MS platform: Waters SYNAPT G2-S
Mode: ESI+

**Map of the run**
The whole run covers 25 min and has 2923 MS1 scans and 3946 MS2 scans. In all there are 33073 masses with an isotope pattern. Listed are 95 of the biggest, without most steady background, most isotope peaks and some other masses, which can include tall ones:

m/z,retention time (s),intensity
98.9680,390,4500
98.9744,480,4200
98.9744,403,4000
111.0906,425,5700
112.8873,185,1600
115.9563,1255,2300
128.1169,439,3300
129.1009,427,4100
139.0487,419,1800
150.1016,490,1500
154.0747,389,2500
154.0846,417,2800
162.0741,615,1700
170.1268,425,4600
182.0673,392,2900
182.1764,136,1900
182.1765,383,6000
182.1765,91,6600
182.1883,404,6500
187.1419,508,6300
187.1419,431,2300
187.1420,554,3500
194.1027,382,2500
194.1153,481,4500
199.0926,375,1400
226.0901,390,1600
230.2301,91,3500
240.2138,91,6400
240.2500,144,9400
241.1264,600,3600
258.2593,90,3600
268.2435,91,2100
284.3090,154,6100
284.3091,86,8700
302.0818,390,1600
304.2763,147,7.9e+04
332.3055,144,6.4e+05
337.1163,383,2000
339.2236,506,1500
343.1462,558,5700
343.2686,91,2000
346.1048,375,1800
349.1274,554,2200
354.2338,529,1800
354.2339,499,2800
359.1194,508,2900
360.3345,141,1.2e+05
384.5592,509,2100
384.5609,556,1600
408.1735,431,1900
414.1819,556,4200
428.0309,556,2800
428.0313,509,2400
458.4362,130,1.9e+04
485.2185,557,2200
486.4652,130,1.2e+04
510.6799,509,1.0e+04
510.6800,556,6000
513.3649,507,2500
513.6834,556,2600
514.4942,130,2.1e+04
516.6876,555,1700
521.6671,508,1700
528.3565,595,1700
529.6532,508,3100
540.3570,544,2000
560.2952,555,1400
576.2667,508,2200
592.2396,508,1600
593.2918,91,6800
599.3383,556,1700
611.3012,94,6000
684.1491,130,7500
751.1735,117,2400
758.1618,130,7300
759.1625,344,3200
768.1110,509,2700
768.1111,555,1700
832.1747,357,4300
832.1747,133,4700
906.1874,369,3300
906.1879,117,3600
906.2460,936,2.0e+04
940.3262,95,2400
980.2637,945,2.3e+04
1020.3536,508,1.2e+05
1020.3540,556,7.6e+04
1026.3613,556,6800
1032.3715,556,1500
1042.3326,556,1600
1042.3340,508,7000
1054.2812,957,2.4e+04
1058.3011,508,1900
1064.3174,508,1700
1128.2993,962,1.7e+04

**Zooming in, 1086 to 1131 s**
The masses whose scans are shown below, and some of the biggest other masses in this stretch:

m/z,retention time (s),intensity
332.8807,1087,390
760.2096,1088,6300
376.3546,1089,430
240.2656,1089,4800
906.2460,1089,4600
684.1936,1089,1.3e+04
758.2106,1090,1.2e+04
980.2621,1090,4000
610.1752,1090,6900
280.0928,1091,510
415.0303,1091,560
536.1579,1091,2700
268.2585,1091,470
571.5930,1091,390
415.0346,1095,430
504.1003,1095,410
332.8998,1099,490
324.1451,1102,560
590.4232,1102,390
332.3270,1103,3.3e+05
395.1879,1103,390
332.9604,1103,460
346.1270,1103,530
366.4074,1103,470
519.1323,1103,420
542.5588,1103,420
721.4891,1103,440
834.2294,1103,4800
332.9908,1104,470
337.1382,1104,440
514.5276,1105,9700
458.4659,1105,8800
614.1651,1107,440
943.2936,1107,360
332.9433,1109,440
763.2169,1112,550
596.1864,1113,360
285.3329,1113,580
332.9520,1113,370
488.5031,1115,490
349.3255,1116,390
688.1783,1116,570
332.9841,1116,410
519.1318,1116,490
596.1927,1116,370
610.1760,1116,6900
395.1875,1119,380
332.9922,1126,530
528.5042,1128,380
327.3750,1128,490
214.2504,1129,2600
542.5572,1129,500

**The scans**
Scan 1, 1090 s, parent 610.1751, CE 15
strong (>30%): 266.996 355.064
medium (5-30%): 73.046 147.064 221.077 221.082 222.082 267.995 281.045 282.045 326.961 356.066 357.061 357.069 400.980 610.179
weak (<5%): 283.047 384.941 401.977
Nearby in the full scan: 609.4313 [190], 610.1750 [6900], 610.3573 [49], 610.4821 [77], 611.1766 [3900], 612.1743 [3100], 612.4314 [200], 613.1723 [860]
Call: Likely siloxane background ion.

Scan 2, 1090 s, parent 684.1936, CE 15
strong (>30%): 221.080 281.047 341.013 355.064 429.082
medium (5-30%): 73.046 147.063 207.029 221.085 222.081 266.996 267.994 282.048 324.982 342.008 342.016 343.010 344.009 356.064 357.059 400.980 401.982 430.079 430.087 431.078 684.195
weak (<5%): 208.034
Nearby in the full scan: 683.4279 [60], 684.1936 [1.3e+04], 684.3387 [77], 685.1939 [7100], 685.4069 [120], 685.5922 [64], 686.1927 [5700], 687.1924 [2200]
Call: Likely siloxane background ion. A better scan would help confirm this.

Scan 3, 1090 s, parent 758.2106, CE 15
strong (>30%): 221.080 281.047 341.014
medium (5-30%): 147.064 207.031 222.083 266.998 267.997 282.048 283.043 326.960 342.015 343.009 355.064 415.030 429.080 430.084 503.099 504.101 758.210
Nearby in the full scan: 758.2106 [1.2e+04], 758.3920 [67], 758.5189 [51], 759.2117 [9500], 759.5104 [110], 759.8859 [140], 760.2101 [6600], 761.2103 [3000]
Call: Likely siloxane background ion.

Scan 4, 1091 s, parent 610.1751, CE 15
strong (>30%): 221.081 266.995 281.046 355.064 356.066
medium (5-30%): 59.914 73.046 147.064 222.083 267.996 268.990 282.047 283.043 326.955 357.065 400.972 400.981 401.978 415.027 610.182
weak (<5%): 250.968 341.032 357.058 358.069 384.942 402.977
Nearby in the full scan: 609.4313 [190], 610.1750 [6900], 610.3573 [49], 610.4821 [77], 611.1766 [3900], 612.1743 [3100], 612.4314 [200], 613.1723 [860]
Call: Likely siloxane background ion.

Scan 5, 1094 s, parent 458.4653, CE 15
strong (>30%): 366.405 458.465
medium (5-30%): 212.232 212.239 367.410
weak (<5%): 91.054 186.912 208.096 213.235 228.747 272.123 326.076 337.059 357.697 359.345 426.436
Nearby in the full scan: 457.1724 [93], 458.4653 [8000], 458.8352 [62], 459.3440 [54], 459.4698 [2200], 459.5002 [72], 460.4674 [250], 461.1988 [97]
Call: Ion formula probably C32H60N+. A better scan would help confirm this.
Possible structures for C32H60N [M]+ (probability):
  benzyl-didodecyl-methylazanium, CCCCCCCCCCCC[N+](C)(CCCCCCCCCCCC)Cc1ccccc1, p=0.28
  benzyl-dimethyl-tricosylazanium, CCCCCCCCCCCCCCCCCCCCCCC[N+](C)(C)Cc1ccccc1, p=0.15
  none of these, p=0.57
Annotated peaks:
  m/z 91.054 C7H7+
  m/z 366.405 C25H52N+
  m/z 458.465 C32H60N+ (precursor)

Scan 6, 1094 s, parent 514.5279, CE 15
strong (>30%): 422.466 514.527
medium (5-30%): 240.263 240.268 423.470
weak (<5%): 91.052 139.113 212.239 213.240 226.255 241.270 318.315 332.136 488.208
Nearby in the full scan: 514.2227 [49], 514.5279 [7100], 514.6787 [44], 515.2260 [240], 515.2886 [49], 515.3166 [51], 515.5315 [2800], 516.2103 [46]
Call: Likely formula C36H68N ([M]+, ion C36H68N+). Class: Benzene and substituted derivatives. A better scan would help confirm this.
Possible structures for C36H68N [M]+ (probability):
  benzyl-methyl-di(tetradecyl)azanium, CCCCCCCCCCCCCC[N+](C)(CCCCCCCCCCCCCC)Cc1ccccc1, p=0.30
  CCCCCCCCCCCCCCC[N+](C)(CCCCCCCCCCCCC)Cc1ccccc1 (in silico), p=0.04
  none of these, p=0.66
Annotated peaks:
  m/z 91.052 C7H7+
  m/z 212.239 C14H30N+
  m/z 240.268 C16H34N+
  m/z 318.315 C22H40N+
  m/z 422.466 C29H60N+
  m/z 514.527 C36H68N+ (precursor)

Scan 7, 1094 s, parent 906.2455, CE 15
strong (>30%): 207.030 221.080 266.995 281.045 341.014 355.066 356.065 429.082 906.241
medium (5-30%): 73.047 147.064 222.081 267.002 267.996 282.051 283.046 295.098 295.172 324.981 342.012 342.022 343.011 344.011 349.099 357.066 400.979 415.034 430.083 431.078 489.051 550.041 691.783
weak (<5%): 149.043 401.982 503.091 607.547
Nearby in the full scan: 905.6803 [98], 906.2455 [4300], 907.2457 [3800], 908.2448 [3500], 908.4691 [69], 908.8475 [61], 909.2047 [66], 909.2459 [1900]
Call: Likely siloxane background ion. A better scan would help confirm this.

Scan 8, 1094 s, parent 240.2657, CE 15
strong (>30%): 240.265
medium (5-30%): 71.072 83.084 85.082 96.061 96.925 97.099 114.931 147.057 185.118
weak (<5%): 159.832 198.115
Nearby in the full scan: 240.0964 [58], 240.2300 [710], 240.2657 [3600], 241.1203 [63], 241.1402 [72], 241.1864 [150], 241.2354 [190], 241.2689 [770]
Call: Ion formula probably C16H34N+. May be an in-source fragment.

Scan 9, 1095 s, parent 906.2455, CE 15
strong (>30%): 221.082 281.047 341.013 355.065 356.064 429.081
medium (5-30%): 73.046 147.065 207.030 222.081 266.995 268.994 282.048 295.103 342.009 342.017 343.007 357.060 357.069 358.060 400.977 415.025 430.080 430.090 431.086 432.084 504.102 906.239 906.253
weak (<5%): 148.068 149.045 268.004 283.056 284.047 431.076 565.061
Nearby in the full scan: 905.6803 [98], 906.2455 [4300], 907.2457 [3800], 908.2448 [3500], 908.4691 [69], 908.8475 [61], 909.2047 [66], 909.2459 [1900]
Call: Likely siloxane background ion. A better scan would help confirm this.

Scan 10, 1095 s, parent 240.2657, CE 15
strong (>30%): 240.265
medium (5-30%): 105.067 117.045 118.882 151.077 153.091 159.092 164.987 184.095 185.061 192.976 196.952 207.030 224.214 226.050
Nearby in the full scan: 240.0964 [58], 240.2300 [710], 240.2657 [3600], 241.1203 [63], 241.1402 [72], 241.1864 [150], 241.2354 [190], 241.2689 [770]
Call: The ion is C16H34N+. May be an in-source fragment.

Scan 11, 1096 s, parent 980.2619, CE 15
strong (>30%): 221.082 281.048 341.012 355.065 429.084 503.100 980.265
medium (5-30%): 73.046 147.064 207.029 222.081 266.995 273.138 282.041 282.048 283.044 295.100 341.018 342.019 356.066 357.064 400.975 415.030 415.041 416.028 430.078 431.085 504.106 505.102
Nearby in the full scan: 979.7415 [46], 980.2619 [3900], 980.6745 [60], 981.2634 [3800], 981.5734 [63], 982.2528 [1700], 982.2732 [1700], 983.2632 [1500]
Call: Likely siloxane background ion. A better scan would help confirm this.

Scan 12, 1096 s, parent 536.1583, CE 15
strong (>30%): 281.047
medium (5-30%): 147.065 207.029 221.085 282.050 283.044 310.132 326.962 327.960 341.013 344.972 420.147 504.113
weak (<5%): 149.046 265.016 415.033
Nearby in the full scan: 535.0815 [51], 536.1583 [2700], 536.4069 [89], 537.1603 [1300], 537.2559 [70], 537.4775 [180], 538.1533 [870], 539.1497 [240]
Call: Likely siloxane background ion.

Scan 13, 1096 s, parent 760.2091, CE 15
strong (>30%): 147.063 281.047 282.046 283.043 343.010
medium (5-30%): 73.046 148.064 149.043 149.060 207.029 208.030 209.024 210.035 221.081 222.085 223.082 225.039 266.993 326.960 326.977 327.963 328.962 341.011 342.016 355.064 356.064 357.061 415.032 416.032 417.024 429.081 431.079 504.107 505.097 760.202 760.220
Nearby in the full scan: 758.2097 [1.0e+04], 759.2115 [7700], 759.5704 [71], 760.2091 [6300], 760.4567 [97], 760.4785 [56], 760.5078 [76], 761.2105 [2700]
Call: Likely siloxane background ion.

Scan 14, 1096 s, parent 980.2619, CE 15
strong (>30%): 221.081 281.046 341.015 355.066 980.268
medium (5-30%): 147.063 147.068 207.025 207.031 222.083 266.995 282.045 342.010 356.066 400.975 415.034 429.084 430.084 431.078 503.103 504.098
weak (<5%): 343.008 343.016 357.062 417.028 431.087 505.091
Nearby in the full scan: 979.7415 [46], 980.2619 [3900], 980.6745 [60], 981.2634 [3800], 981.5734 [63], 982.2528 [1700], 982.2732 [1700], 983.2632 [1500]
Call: Likely siloxane background ion. A better scan would help confirm this.

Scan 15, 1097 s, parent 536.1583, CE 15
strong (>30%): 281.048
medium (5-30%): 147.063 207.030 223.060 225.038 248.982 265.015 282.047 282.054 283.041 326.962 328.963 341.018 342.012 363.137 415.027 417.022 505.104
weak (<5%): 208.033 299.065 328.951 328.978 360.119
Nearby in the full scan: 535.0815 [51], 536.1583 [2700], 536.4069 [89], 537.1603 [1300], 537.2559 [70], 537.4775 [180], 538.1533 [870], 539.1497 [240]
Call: Likely siloxane background ion. A better scan would help confirm this.

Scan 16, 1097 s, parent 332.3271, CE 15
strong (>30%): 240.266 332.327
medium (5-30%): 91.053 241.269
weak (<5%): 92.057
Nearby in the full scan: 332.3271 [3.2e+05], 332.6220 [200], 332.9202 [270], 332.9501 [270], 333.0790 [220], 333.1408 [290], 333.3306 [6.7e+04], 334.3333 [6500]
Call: [M]+ of C23H42N; probably Benzyl-dimethyl-tetradecylammonium, CCCCCCCCCCCCCC[N+](C)(C)Cc1ccccc1 or a near isomer. A better scan would help confirm this.
Annotated peaks:
  m/z 91.053 C7H7+
  m/z 240.266 C16H34N+
  m/z 332.327 C23H42N+ (precursor)

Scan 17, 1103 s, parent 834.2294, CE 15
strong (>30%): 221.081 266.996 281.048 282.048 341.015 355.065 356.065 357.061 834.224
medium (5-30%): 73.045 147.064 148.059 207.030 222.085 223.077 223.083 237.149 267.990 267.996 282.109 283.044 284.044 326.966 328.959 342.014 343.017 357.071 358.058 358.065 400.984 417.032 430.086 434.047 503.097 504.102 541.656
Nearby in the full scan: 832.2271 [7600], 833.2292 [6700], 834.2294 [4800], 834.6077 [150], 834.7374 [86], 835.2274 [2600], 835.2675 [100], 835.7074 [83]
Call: Likely siloxane background ion. A better scan would help confirm this.

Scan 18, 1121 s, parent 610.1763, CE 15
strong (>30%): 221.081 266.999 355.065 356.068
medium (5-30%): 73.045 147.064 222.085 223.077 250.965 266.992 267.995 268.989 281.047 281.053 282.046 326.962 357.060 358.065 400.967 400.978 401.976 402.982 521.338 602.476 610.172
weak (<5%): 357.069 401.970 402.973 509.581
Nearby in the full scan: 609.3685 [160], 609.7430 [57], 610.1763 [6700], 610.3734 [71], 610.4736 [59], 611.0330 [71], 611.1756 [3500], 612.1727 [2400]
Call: Likely siloxane background ion.

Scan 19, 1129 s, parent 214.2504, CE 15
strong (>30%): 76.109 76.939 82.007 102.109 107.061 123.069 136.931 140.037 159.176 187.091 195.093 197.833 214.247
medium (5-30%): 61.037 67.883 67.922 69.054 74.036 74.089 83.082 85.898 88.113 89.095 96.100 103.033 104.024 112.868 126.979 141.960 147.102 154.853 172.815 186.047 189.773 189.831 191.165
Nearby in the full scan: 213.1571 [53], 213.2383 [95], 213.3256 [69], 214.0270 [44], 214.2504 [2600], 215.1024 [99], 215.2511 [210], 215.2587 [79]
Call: No confident formula. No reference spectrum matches.

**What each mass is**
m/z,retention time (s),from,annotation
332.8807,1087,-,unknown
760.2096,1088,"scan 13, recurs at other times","probably a siloxane background ion (perhaps background, or a peak's tail)"
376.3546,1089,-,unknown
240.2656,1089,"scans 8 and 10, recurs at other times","tentatively C16H34N+ (perhaps background, or a peak's tail)"
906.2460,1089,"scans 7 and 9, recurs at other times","probably a siloxane background ion (perhaps background, or a peak's tail)"
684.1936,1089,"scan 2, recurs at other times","probably a siloxane background ion (perhaps background, or a peak's tail)"
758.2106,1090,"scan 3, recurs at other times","probably a siloxane background ion (perhaps background, or a peak's tail)"
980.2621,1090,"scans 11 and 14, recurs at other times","probably a siloxane background ion (perhaps background, or a peak's tail)"
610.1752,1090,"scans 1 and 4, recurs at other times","probably a siloxane background ion (perhaps background, or a peak's tail)"
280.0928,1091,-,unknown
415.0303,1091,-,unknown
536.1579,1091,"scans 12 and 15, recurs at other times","probably a siloxane background ion (perhaps background, or a peak's tail)"
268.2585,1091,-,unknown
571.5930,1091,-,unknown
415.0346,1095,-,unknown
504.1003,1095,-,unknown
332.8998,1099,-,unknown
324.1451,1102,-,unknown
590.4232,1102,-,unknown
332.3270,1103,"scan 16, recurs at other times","likely Benzyl-dimethyl-tetradecylammonium or an isomer, C23H42N [M]+, usually a lab contaminant (perhaps background, or a peak's tail)"
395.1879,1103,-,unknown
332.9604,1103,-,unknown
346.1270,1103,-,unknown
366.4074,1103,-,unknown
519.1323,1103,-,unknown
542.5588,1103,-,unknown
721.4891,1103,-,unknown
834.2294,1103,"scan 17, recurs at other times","probably a siloxane background ion (perhaps background, or a peak's tail)"
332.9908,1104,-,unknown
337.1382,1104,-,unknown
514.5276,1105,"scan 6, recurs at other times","probably C36H68N [M]+ (perhaps background, or a peak's tail)"
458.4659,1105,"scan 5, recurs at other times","tentatively C32H60N+ (perhaps background, or a peak's tail)"
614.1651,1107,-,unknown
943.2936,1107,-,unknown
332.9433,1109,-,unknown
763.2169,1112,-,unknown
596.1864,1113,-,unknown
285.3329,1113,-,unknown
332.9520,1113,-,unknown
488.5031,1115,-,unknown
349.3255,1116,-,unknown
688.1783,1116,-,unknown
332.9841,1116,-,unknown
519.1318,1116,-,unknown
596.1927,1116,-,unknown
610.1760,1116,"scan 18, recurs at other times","probably a siloxane background ion (perhaps background, or a peak's tail)"
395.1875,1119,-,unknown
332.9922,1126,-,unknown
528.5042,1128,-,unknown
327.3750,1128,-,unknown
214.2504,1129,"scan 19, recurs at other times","unknown (perhaps background, or a peak's tail)"
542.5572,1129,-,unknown